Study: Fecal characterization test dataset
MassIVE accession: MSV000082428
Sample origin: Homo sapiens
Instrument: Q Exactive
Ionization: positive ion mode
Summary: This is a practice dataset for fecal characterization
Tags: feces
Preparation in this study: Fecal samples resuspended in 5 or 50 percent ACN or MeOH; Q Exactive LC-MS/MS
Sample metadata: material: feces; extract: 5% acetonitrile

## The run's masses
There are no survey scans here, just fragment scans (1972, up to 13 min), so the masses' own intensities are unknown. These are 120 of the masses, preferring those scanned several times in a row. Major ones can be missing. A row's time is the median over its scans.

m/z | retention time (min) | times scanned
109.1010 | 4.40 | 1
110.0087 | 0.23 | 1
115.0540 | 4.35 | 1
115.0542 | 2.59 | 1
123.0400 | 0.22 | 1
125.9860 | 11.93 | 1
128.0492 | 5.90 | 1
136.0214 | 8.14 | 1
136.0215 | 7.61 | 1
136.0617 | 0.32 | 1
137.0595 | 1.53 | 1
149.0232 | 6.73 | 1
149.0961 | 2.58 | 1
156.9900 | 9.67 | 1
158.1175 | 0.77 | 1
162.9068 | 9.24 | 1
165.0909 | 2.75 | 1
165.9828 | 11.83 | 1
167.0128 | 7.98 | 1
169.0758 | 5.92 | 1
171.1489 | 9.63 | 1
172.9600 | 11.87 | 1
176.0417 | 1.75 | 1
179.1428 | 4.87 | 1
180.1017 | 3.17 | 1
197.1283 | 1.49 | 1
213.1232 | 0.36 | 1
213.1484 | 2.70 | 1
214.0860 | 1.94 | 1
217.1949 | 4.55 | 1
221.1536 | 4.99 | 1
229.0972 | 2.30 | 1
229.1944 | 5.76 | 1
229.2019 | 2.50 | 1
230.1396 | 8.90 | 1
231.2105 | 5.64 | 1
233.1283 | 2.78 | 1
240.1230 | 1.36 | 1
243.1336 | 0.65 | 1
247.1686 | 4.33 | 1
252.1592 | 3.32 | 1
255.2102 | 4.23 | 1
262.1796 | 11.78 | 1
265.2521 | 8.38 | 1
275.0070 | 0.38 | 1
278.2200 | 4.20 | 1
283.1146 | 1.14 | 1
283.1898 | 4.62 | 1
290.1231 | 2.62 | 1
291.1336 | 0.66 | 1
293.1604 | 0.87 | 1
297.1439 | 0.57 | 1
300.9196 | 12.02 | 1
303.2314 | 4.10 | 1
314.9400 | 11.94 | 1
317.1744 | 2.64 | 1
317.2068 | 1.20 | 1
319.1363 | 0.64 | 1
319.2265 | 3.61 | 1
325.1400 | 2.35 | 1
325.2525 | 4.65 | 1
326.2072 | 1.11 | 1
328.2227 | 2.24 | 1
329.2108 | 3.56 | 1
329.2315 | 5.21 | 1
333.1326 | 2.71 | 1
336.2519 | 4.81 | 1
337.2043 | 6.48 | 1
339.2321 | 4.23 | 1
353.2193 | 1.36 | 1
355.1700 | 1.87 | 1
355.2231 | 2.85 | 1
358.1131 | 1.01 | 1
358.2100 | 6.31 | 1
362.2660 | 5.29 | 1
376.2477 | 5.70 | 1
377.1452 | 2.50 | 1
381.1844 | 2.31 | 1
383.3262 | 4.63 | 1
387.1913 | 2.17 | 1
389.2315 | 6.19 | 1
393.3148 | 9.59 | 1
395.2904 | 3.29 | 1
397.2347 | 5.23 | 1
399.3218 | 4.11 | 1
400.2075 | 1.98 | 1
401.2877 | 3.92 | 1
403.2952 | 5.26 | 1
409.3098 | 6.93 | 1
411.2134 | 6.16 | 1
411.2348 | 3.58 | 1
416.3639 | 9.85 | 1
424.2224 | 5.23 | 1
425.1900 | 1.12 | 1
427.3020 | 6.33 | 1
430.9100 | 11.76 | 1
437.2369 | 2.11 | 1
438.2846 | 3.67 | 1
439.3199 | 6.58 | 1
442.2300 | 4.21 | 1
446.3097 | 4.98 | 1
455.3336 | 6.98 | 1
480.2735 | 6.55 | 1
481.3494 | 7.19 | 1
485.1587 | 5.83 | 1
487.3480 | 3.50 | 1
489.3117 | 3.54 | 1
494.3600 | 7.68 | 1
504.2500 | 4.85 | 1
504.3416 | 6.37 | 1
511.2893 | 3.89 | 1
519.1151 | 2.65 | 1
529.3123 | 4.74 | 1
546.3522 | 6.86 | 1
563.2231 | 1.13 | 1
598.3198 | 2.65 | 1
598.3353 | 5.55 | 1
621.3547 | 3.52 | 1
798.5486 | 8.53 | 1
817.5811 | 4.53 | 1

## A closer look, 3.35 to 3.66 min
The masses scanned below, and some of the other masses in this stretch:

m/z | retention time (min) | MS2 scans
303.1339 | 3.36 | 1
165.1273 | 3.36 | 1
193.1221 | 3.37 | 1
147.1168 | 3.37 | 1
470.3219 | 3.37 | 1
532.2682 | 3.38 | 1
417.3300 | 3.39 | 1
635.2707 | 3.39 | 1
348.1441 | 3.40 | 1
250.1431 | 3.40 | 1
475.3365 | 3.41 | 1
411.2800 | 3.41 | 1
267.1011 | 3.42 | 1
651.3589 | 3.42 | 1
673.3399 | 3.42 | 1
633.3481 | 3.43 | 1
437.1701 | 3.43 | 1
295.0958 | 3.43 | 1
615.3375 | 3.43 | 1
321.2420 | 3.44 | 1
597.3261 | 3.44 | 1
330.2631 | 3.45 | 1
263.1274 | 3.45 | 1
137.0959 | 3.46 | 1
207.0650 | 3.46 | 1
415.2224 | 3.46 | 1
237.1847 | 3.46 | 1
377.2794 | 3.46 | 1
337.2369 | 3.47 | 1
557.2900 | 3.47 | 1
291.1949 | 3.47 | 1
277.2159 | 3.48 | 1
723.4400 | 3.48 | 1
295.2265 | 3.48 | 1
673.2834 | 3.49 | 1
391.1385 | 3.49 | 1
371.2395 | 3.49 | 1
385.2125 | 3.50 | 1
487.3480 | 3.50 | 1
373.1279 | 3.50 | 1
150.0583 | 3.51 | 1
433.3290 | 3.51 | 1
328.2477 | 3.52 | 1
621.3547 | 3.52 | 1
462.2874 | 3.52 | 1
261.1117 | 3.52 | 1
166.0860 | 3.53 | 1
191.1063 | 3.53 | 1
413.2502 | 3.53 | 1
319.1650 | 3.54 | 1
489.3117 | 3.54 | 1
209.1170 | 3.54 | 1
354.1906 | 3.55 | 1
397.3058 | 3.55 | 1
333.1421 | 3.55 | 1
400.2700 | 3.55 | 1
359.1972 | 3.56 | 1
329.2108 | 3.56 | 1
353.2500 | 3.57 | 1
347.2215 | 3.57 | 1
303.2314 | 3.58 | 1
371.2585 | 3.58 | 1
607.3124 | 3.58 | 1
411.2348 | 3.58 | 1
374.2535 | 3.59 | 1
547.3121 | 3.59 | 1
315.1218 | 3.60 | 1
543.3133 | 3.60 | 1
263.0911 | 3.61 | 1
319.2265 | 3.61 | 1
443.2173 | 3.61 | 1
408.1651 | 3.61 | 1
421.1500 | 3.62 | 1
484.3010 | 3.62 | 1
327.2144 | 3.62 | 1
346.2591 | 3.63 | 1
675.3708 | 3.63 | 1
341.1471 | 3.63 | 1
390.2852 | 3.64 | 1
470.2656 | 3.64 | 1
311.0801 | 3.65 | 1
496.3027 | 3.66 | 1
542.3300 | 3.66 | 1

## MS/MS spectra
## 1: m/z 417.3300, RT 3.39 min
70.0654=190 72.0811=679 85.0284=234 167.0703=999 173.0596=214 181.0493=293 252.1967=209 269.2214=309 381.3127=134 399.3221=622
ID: Ranked ion formulas (unconfirmed): C22H45N2O5+, score 0.87. Top candidate: [M+H]+ of C22H44N2O5. Under C22H45N2O5+: assigned ions: 399.3221 C22H43N2O4+, 381.3127 C22H41N2O3+, 269.2214 C15H29N2O2+, 181.0493 C9H9O4+, 173.0596 C11H9O2+, 167.0703 C9H11O3+, 85.0284 C4H5O2+, 72.0811 C4H10N+, 70.0654 C4H8N+.

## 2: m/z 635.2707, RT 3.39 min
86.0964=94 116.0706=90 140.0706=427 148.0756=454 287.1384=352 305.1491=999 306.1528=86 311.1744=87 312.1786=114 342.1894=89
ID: By mass alone: 140.0706 C7H10NO2+, 116.0706 C5H10NO2+, 86.0964 C5H12N+.

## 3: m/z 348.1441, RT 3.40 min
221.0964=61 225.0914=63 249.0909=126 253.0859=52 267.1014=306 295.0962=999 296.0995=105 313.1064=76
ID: The ion is C18H22NO6+.
Peaks: m/z 221.0964 C16H13O+; m/z 225.0914 C15H13O2+; m/z 249.0909 C17H13O2+; m/z 253.0859 C16H13O3+; m/z 267.1014 C17H15O3+; m/z 295.0962 C18H15O4+ loss of 2 H2O + NH3; m/z 313.1064 C18H17O5+ loss of H2O + NH3

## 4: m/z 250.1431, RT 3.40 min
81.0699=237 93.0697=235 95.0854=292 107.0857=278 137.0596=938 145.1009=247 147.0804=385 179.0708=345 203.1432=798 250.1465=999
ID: Best ion formula, uncertain: C14H20NO3+. Another ion of the same compound would help confirm this.
Peaks: m/z 81.0699 C6H9+; m/z 93.0697 C7H9+; m/z 95.0854 C7H11+; m/z 107.0857 C8H11+; m/z 137.0596 C8H9O2+; m/z 145.1009 C11H13+; m/z 147.0804 C10H11O+; m/z 179.0708 C10H11O3+ loss of C4H9N; m/z 250.1465 C14H20NO3+ precursor

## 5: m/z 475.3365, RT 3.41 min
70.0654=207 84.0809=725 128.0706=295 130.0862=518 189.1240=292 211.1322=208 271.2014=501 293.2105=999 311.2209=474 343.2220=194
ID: Best ion formula, uncertain: C24H47N2O7+.
Peaks: m/z 70.0654 C4H8N+; m/z 84.0809 C5H10N+; m/z 128.0706 C6H10NO2+; m/z 130.0862 C6H12NO2+; m/z 189.1240 C8H17N2O3+; m/z 211.1322 C12H19O3+; m/z 271.2014 C14H27N2O3+; m/z 311.2209 C18H31O4+; m/z 343.2220 C17H31N2O5+

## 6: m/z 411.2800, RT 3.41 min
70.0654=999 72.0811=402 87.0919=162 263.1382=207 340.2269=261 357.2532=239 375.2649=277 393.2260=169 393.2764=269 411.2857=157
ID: By mass alone: 87.0919 C4H11N2+, 72.0811 C4H10N+, 70.0654 C4H8N+.

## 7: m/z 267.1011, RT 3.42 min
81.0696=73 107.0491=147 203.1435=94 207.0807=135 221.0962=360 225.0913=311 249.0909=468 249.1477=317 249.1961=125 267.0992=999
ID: Mass differences fit H2O to 249.0909, C2H2O to 225.0913, CH2O2 to 221.0962, C2H4O2 to 207.0807. By mass alone: 107.0491 C7H7O+, 81.0696 C6H9+.

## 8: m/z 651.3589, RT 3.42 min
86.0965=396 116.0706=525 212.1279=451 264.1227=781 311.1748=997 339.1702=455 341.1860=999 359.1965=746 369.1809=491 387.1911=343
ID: Best ion formula, uncertain: C32H51N4O10+.
Peaks: m/z 86.0965 C5H12N+; m/z 116.0706 C5H10NO2+; m/z 212.1279 C11H18NO3+; m/z 264.1227 C14H18NO4+; m/z 311.1748 C19H23N2O2+; m/z 339.1702 C20H23N2O3+; m/z 341.1860 C20H25N2O3+; m/z 359.1965 C20H27N2O4+; m/z 369.1809 C21H25N2O4+; m/z 387.1911 C21H27N2O5+

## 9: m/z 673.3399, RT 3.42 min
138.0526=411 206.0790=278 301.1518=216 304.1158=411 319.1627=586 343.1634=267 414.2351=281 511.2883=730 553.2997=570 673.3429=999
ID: Ion C32H50N4NaO10+, likely [M+Na]+ of C32H50N4O10; structure open. Class: Carboxylic acids and derivatives.
Ranked candidates for C32H50N4O10 [M+Na]+: CC(C)CC(NC(=O)C(Cc1ccccc1)NCC(=O)C(O)C(O)C(O)CO)C(=O)NC(CC(C)C)C(=O)N1CCCC1C(=O)O (in silico), p=6%; CCC(C)C(NC(=O)C(Cc1ccccc1)NCC(=O)C(O)C(O)C(O)CO)C(=O)NC(CC(C)C)C(=O)N1CCCC1C(=O)O (in silico), p=3%; CCC(C)C(NC(=O)C(CC(C)C)NC(=O)C(Cc1ccccc1)NCC(=O)C(O)C(O)C(O)CO)C(=O)N1CCCC1C(=O)O (in silico), p=3%; other, p=88%
Peaks: m/z 138.0526 C5H9NNaO2+; m/z 206.0790 C9H13NNaO3+; m/z 304.1158 C14H19NNaO5+; m/z 319.1627 C15H24N2NaO4+; m/z 343.1634 C17H24N2NaO4+; m/z 414.2351 C21H33N3NaO4+; m/z 511.2883 C26H40N4NaO5+; m/z 673.3429 C32H50N4NaO10+ precursor

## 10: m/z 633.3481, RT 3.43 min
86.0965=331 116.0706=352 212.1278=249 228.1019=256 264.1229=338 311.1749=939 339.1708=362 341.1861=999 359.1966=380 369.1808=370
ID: Ranked ion formulas (unconfirmed): C32H49N4O9+, score 0.09. By mass alone: 116.0706 C5H10NO2+, 86.0965 C5H12N+.

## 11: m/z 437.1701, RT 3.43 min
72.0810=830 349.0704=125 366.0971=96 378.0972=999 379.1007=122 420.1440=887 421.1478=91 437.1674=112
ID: Ion C24H25N2O6+, likely [M+H]+ of C24H24N2O6; structure open.
Peaks: m/z 72.0810 C4H10N+; m/z 349.0704 C20H13O6+ loss of C4H12N2; m/z 366.0971 C20H16NO6+ loss of C4H9N; m/z 378.0972 C21H16NO6+ loss of C3H9N; m/z 420.1440 C24H22NO6+ loss of NH3; m/z 437.1674 C24H25N2O6+ precursor

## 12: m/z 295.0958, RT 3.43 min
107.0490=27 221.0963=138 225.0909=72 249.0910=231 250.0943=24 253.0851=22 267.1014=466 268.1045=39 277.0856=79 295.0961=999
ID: The ion is C18H15O4+.
Peaks: m/z 107.0490 C7H7O+; m/z 221.0963 C16H13O+ loss of C2H2O3; m/z 225.0909 C15H13O2+ loss of C3H2O2; m/z 249.0910 C17H13O2+ loss of CH2O2; m/z 253.0851 C16H13O3+ loss of C2H2O; m/z 267.1014 C17H15O3+ loss of CO; m/z 277.0856 C18H13O3+ loss of H2O; m/z 295.0961 C18H15O4+ precursor

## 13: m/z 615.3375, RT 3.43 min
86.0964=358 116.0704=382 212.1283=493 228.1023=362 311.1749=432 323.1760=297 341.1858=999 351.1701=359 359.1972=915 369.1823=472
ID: Ranked ion formulas (unconfirmed): C32H47N4O8+, score 0.08. By mass alone: 116.0704 C5H10NO2+, 86.0964 C5H12N+.

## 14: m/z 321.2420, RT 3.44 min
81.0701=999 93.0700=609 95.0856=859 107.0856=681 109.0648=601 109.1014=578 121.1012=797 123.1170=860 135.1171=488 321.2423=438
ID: The ion is C20H33O3+.
Peaks: m/z 81.0701 C6H9+; m/z 93.0700 C7H9+; m/z 95.0856 C7H11+; m/z 107.0856 C8H11+; m/z 109.0648 C7H9O+; m/z 109.1014 C8H13+; m/z 121.1012 C9H13+; m/z 123.1170 C9H15+; m/z 135.1171 C10H15+; m/z 321.2423 C20H33O3+ precursor

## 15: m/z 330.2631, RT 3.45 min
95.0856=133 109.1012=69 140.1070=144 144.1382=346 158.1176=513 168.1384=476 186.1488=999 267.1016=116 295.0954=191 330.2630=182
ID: The ion is C18H36NO4+.
Peaks: m/z 95.0856 C7H11+; m/z 109.1012 C8H13+; m/z 140.1070 C8H14NO+; m/z 144.1382 C8H18NO+; m/z 158.1176 C8H16NO2+; m/z 168.1384 C10H18NO+; m/z 186.1488 C10H20NO2+; m/z 330.2630 C18H36NO4+ precursor

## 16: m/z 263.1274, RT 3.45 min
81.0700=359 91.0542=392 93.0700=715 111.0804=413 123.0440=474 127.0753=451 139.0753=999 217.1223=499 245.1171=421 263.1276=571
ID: The ion is best explained as C15H19O4+.
Peaks: m/z 81.0700 C6H9+; m/z 91.0542 C7H7+; m/z 93.0700 C7H9+; m/z 111.0804 C7H11O+; m/z 123.0440 C7H7O2+; m/z 127.0753 C7H11O2+; m/z 139.0753 C8H11O2+; m/z 217.1223 C14H17O2+ loss of CH2O2; m/z 245.1171 C15H17O3+ loss of H2O; m/z 263.1276 C15H19O4+ precursor

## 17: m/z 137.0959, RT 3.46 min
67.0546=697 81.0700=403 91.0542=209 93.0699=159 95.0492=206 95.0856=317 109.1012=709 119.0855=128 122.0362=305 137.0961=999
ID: The ion is C9H13O+.
Peaks: m/z 67.0546 C5H7+ loss of C4H6O; m/z 81.0700 C6H9+ loss of C3H4O; m/z 91.0542 C7H7+ loss of C2H6O; m/z 93.0699 C7H9+ loss of C2H4O; m/z 95.0492 C6H7O+ loss of C3H6; m/z 95.0856 C7H11+ loss of C2H2O; m/z 109.1012 C8H13+ loss of CO; m/z 119.0855 C9H11+ loss of H2O; m/z 137.0961 C9H13O+ precursor

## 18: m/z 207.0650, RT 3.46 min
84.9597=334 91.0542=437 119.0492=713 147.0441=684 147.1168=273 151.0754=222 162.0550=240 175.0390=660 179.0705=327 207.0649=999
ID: The ion is C11H11O4+. Another ion of the same compound would help confirm this.
Peaks: m/z 91.0542 C7H7+; m/z 119.0492 C8H7O+ loss of C3H4O3; m/z 147.0441 C9H7O2+ loss of C2H4O2; m/z 151.0754 C9H11O2+ loss of C2O2; m/z 175.0390 C10H7O3+ loss of CH4O; m/z 179.0705 C10H11O3+ loss of CO; m/z 207.0649 C11H11O4+ precursor

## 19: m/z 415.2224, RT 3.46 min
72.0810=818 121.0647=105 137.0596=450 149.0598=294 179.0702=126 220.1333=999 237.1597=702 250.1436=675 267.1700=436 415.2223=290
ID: Ion C23H31N2O5+, likely [M+H]+ of C23H30N2O5; structure open.
Ranked candidates for C23H30N2O5 [M+H]+: COc1cc(CCC(=O)NCCCCNC(=O)CCc2ccc(O)cc2)ccc1O (in silico), p=20%; other, p=80%
Peaks: m/z 72.0810 C4H10N+; m/z 121.0647 C8H9O+; m/z 137.0596 C8H9O2+; m/z 149.0598 C9H9O2+; m/z 179.0702 C10H11O3+; m/z 220.1333 C13H18NO2+; m/z 237.1597 C13H21N2O2+; m/z 250.1436 C14H20NO3+; m/z 267.1700 C14H23N2O3+; m/z 415.2223 C23H31N2O5+ precursor

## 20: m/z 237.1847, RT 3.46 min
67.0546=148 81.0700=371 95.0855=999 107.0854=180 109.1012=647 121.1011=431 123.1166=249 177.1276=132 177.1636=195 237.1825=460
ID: Ion C15H25O2+, likely [M+H]+ of C15H24O2; structure open.
Peaks: m/z 67.0546 C5H7+; m/z 81.0700 C6H9+; m/z 95.0855 C7H11+; m/z 107.0854 C8H11+; m/z 109.1012 C8H13+; m/z 121.1011 C9H13+; m/z 123.1166 C9H15+; m/z 177.1276 C12H17O+ loss of C3H8O; m/z 177.1636 C13H21+ loss of C2H4O2; m/z 237.1825 C15H25O2+ precursor

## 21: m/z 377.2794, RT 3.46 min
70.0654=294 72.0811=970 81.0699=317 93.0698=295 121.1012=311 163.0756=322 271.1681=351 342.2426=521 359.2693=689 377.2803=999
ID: Ion C22H37N2O3+, likely [M+H]+ of C22H36N2O3; structure open.
Peaks: m/z 70.0654 C4H8N+; m/z 72.0811 C4H10N+; m/z 81.0699 C6H9+; m/z 93.0698 C7H9+; m/z 121.1012 C9H13+; m/z 163.0756 C10H11O2+; m/z 342.2426 C22H32NO2+ loss of H2O + NH3; m/z 359.2693 C22H35N2O2+ loss of H2O; m/z 377.2803 C22H37N2O3+ precursor

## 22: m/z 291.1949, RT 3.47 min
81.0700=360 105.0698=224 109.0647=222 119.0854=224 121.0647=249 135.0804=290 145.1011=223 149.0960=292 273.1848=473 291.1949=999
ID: The ion is C18H27O3+.
Peaks: m/z 81.0700 C6H9+; m/z 105.0698 C8H9+; m/z 109.0647 C7H9O+; m/z 119.0854 C9H11+; m/z 121.0647 C8H9O+; m/z 135.0804 C9H11O+; m/z 145.1011 C11H13+; m/z 149.0960 C10H13O+; m/z 273.1848 C18H25O2+ loss of H2O; m/z 291.1949 C18H27O3+ precursor

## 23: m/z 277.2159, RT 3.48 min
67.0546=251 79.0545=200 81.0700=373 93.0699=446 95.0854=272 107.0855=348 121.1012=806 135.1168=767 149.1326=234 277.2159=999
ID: The ion is C18H29O2+.
Peaks: m/z 67.0546 C5H7+; m/z 79.0545 C6H7+; m/z 81.0700 C6H9+; m/z 93.0699 C7H9+; m/z 95.0854 C7H11+; m/z 107.0855 C8H11+; m/z 121.1012 C9H13+; m/z 135.1168 C10H15+; m/z 149.1326 C11H17+; m/z 277.2159 C18H29O2+ precursor

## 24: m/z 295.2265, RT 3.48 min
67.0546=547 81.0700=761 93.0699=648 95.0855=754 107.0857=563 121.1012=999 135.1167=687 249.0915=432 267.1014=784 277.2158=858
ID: The ion is C18H31O3+.
Peaks: m/z 67.0546 C5H7+; m/z 81.0700 C6H9+; m/z 93.0699 C7H9+; m/z 95.0855 C7H11+; m/z 107.0857 C8H11+; m/z 121.1012 C9H13+; m/z 135.1167 C10H15+; m/z 277.2158 C18H29O2+ loss of H2O

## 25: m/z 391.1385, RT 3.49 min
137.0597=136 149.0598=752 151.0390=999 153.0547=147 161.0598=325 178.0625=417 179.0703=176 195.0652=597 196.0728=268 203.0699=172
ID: The ion is C20H23O8+.
Peaks: m/z 137.0597 C8H9O2+; m/z 149.0598 C9H9O2+; m/z 151.0390 C8H7O3+; m/z 153.0547 C8H9O3+; m/z 161.0598 C10H9O2+; m/z 178.0625 C10H10O3+•; m/z 179.0703 C10H11O3+; m/z 195.0652 C10H11O4+; m/z 196.0728 C10H12O4+•; m/z 203.0699 C12H11O3+

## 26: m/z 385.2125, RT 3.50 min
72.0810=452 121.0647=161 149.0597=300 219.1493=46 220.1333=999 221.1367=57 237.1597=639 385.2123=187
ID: The ion is C22H29N2O4+.
Peaks: m/z 72.0810 C4H10N+; m/z 121.0647 C8H9O+; m/z 149.0597 C9H9O2+; m/z 219.1493 C13H19N2O+; m/z 220.1333 C13H18NO2+; m/z 237.1597 C13H21N2O2+; m/z 385.2123 C22H29N2O4+ precursor

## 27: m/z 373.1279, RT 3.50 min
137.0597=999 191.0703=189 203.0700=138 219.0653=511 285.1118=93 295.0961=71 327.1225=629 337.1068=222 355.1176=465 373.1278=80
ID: The ion is C20H21O7+.
Peaks: m/z 137.0597 C8H9O2+; m/z 191.0703 C11H11O3+; m/z 203.0700 C12H11O3+; m/z 219.0653 C12H11O4+; m/z 285.1118 C17H17O4+ loss of C3H4O3; m/z 295.0961 C18H15O4+ loss of C2H6O3; m/z 327.1225 C19H19O5+ loss of CH2O2; m/z 337.1068 C20H17O5+ loss of 2 H2O; m/z 355.1176 C20H19O6+ loss of H2O; m/z 373.1278 C20H21O7+ precursor

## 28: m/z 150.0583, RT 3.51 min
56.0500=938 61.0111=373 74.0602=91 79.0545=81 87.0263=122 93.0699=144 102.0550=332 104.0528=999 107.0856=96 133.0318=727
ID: [M+H]+ of Methionine (C5H11NO2S); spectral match. CSCCC(N)C(=O)O.
Peaks: m/z 56.0500 C3H6N+ loss of C2H6O2S; m/z 61.0111 C2H5S+ loss of C3H7NO2; m/z 74.0602 C3H8NO+ loss of C2H4OS; m/z 87.0263 C4H7S+ loss of CH5NO2; m/z 102.0550 C4H8NO2+ loss of CH4S; m/z 104.0528 C4H10NS+ loss of CH2O2; m/z 133.0318 C5H9O2S+ loss of NH3

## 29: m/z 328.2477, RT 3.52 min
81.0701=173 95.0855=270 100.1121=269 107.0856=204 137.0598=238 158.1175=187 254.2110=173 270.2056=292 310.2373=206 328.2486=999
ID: The ion is C18H34NO4+.
Peaks: m/z 81.0701 C6H9+; m/z 95.0855 C7H11+; m/z 100.1121 C6H14N+; m/z 107.0856 C8H11+; m/z 137.0598 C8H9O2+; m/z 158.1175 C8H16NO2+; m/z 254.2110 C15H28NO2+ loss of C3H6O2; m/z 270.2056 C15H28NO3+ loss of C3H6O; m/z 310.2373 C18H32NO3+ loss of H2O; m/z 328.2486 C18H34NO4+ precursor

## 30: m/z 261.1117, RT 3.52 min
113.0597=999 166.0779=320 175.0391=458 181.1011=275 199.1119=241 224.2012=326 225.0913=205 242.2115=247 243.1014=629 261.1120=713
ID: Formula only (level 4): ion C15H17O4+; adduct uncertain.
Peaks: m/z 113.0597 C6H9O2+; m/z 166.0779 C13H10+•; m/z 175.0391 C10H7O3+ loss of C5H10O; m/z 181.1011 C14H13+ loss of CH4O4; m/z 199.1119 C14H15O+ loss of CH2O3; m/z 225.0913 C15H13O2+ loss of 2 H2O; m/z 243.1014 C15H15O3+ loss of H2O; m/z 261.1120 C15H17O4+ precursor

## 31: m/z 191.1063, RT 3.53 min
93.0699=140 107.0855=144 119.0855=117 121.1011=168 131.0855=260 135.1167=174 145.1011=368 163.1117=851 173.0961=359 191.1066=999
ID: The ion is C12H15O2+.
Peaks: m/z 93.0699 C7H9+ loss of C5H6O2; m/z 107.0855 C8H11+ loss of C4H4O2; m/z 119.0855 C9H11+ loss of C3H4O2; m/z 121.1011 C9H13+ loss of C3H2O2; m/z 131.0855 C10H11+ loss of C2H4O2; m/z 135.1167 C10H15+ loss of C2O2; m/z 145.1011 C11H13+ loss of CH2O2; m/z 163.1117 C11H15O+ loss of CO; m/z 173.0961 C12H13O+ loss of H2O; m/z 191.1066 C12H15O2+ precursor

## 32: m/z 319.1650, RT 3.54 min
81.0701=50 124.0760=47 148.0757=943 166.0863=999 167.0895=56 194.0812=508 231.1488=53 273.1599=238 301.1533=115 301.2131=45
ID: The ion is C17H23N2O4+.
Peaks: m/z 81.0701 C6H9+; m/z 124.0760 C7H10NO+; m/z 148.0757 C9H10NO+; m/z 166.0863 C9H12NO2+; m/z 194.0812 C10H12NO3+; m/z 231.1488 C14H19N2O+ loss of C3H4O3; m/z 273.1599 C16H21N2O2+ loss of CH2O2; m/z 301.1533 C17H21N2O3+ loss of H2O

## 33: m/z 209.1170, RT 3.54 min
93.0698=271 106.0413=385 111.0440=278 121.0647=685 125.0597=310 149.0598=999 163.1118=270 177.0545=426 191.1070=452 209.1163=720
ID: The ion is C12H17O3+.
Peaks: m/z 93.0698 C7H9+; m/z 106.0413 C7H6O+•; m/z 111.0440 C6H7O2+ loss of C6H10O; m/z 121.0647 C8H9O+ loss of C4H8O2; m/z 125.0597 C7H9O2+ loss of C5H8O; m/z 149.0598 C9H9O2+ loss of C3H8O; m/z 163.1118 C11H15O+ loss of CH2O2; m/z 191.1070 C12H15O2+ loss of H2O; m/z 209.1163 C12H17O3+ precursor

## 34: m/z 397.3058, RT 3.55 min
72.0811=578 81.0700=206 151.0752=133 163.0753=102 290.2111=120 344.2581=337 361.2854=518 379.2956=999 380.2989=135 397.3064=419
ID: The ion is C22H41N2O4+.
Peaks: m/z 72.0811 C4H10N+; m/z 81.0700 C6H9+; m/z 151.0752 C9H11O2+; m/z 163.0753 C10H11O2+; m/z 344.2581 C22H34NO2+ loss of 2 H2O + NH3; m/z 361.2854 C22H37N2O2+ loss of 2 H2O; m/z 379.2956 C22H39N2O3+ loss of H2O; m/z 397.3064 C22H41N2O4+ precursor

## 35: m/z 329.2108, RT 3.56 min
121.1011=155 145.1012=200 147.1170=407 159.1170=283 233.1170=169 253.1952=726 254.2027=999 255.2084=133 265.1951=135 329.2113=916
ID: The ion is C21H29O3+.
Peaks: m/z 121.1011 C9H13+; m/z 145.1012 C11H13+; m/z 147.1170 C11H15+; m/z 159.1170 C12H15+; m/z 233.1170 C14H17O3+ loss of C7H12; m/z 253.1952 C19H25+ loss of C2H4O3; m/z 254.2027 C19H26+•; m/z 265.1951 C20H25+ loss of CH2O2 + H2O; m/z 329.2113 C21H29O3+ precursor

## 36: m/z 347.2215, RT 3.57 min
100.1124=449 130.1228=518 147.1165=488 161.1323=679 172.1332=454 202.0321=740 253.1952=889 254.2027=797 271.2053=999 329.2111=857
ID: The ion is C21H31O4+. Class: Steroids and steroid derivatives.
Peaks: m/z 147.1165 C11H15+; m/z 161.1323 C12H17+; m/z 253.1952 C19H25+ loss of C2H6O4; m/z 254.2027 C19H26+•; m/z 271.2053 C19H27O+ loss of C2H4O3; m/z 329.2111 C21H29O3+ loss of H2O

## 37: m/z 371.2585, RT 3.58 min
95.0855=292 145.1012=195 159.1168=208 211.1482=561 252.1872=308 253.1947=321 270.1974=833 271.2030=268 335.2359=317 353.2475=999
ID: Level 3: related to the [M+H-2H2O]+ ion of 3a,4b,7a-trihydroxy-5b-cholanoic acid, CC(CCC(=O)O)C1CCC2C3C(O)CC4C(O)C(O)CCC4(C)C3CCC12C, with -H2 (-2.0157 Da). That gives C24H35O3+. Treat the relationship as a lead only.
Peaks: m/z 95.0855 C7H11+; m/z 145.1012 C11H13+; m/z 159.1168 C12H15+; m/z 211.1482 C16H19+; m/z 252.1872 C19H24+•; m/z 253.1947 C19H25+; m/z 335.2359 C24H31O+ loss of 2 H2O; m/z 353.2475 C24H33O2+ loss of H2O

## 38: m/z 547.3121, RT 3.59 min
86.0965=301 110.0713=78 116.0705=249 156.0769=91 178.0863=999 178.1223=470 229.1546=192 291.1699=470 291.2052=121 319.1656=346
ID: Ion C28H43N4O7+, likely [M+H]+ of C28H42N4O7; structure open.
Peaks: m/z 86.0965 C5H12N+; m/z 110.0713 C5H8N3+; m/z 116.0705 C5H10NO2+; m/z 156.0769 C6H10N3O2+; m/z 178.0863 C10H12NO2+; m/z 178.1223 C11H16NO+; m/z 229.1546 C11H21N2O3+; m/z 291.1699 C16H23N2O3+; m/z 319.1656 C17H23N2O4+

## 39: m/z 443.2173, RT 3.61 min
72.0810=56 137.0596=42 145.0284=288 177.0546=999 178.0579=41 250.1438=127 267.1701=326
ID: Level 3: related to the [M+H]+ ion of Diferuloyl putrescine, COc1cc(C=CC(=O)NCCCCNC(=O)C=Cc2ccc(O)c(OC)c2)ccc1O, with +H2 (+2.0157 Da). That gives C24H30N2O6 ([M+H]+). Likely change: two more hydrogens (a reduced form). The formula is firmer than the structure.
Peaks: m/z 145.0284 C9H5O2+; m/z 177.0546 C10H9O3+; m/z 250.1438 C14H20NO3+; m/z 267.1701 C14H23N2O3+

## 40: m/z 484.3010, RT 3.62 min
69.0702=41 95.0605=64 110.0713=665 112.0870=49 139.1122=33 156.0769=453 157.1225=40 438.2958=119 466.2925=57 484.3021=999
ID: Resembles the [M+H]+ spectrum of a known compound (CCCCCCCCCCCC(=O)NC(Cc1c[nH]cn1)C(=O)O, m/z 338.2438); the precursor differs by +C6H10O4. Ion C24H42N3O7+, neutral C24H41N3O7. The formula is firmer than the structure.
Peaks: m/z 95.0605 C5H7N2+; m/z 110.0713 C5H8N3+; m/z 112.0870 C5H10N3+; m/z 156.0769 C6H10N3O2+; m/z 438.2958 C23H40N3O5+ loss of CH2O2; m/z 466.2925 C24H40N3O6+ loss of H2O; m/z 484.3021 C24H42N3O7+ precursor

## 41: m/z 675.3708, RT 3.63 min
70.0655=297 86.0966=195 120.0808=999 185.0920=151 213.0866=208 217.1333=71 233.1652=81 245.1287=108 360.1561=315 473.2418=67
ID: Ion C33H51N6O9+, likely [M+H]+ of C33H50N6O9; structure open.
Peaks: m/z 70.0655 C4H8N+; m/z 86.0966 C5H12N+; m/z 120.0808 C8H10N+; m/z 185.0920 C8H13N2O3+; m/z 213.0866 C9H13N2O4+; m/z 217.1333 C13H17N2O+; m/z 233.1652 C14H21N2O+; m/z 245.1287 C14H17N2O2+; m/z 360.1561 C18H22N3O5+

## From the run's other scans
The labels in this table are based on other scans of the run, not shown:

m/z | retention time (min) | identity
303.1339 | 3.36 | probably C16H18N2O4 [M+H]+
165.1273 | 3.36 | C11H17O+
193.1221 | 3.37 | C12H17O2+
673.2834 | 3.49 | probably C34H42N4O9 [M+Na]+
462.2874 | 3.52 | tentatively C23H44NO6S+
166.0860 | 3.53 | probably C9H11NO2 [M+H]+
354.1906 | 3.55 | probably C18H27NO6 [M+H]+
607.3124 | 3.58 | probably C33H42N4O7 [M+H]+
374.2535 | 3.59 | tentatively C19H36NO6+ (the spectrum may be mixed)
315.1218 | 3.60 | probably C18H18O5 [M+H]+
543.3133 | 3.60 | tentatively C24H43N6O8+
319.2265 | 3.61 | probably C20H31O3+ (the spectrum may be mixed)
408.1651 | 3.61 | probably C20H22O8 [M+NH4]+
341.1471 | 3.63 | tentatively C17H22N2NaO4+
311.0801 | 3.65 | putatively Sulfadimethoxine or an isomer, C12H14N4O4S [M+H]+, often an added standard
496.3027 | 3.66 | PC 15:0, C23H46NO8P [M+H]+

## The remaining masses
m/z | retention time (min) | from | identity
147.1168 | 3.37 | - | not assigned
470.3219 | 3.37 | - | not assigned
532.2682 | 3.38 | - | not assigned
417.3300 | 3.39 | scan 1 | not assigned
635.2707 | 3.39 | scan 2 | not assigned
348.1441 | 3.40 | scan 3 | C18H22NO6+
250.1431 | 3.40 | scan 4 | tentatively C14H20NO3+
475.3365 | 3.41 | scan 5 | tentatively C24H47N2O7+
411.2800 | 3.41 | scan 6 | not assigned
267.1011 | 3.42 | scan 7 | not assigned
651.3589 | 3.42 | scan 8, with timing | probably [M+H]+ of the molecule that gives 673.3399 (C32H50N4O10)
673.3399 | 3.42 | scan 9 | probably C32H50N4O10 [M+Na]+
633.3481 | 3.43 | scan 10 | not assigned
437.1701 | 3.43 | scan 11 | probably C24H24N2O6 [M+H]+
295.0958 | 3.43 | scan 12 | C18H15O4+
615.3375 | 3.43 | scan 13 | not assigned
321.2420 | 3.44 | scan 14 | C20H33O3+
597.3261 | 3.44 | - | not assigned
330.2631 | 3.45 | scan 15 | C18H36NO4+
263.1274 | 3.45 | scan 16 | C15H19O4+
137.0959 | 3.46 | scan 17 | C9H13O+
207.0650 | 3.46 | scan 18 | probably C11H11O4+
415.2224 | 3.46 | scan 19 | probably C23H30N2O5 [M+H]+
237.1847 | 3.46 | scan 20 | probably C15H24O2 [M+H]+
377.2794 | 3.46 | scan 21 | probably C22H36N2O3 [M+H]+
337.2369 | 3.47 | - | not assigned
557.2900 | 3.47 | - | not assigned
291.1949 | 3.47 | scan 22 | C18H27O3+
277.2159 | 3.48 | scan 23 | C18H29O2+
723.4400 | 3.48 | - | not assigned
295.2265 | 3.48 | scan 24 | C18H31O3+
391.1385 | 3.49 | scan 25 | C20H23O8+
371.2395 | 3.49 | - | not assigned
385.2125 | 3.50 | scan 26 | C22H29N2O4+
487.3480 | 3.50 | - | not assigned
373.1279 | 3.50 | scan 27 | C20H21O7+
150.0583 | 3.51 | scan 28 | putatively Methionine, C5H11NO2S [M+H]+
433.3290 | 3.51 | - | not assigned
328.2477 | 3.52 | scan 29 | C18H34NO4+
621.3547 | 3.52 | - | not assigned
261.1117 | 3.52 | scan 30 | C15H17O4+
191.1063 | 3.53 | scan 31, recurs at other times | C12H15O2+ (perhaps background, or a peak's tail)
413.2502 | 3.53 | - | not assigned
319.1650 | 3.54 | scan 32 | C17H23N2O4+
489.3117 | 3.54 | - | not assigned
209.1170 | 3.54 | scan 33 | C12H17O3+
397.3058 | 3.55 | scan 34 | C22H41N2O4+
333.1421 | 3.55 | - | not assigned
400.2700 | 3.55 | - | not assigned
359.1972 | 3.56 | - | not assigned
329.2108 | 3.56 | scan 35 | C21H29O3+
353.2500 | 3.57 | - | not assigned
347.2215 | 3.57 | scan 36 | C21H31O4+
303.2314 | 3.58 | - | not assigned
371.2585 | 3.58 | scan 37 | C24H35O3+
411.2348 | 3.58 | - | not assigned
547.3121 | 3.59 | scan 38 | probably C28H42N4O7 [M+H]+
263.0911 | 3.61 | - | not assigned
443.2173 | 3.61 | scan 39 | probably C24H30N2O6 [M+H]+
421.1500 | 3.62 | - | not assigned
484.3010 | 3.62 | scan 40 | probably C24H41N3O7 [M+H]+
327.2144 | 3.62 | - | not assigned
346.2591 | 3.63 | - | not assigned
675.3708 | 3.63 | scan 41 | probably C33H50N6O9 [M+H]+
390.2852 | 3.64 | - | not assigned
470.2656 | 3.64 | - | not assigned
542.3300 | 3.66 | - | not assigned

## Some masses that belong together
- At 3.42 min, 2 masses probably come from one molecule, C32H50N4O10: 673.3399 [M+Na]+ and 651.3589 [M+H]+.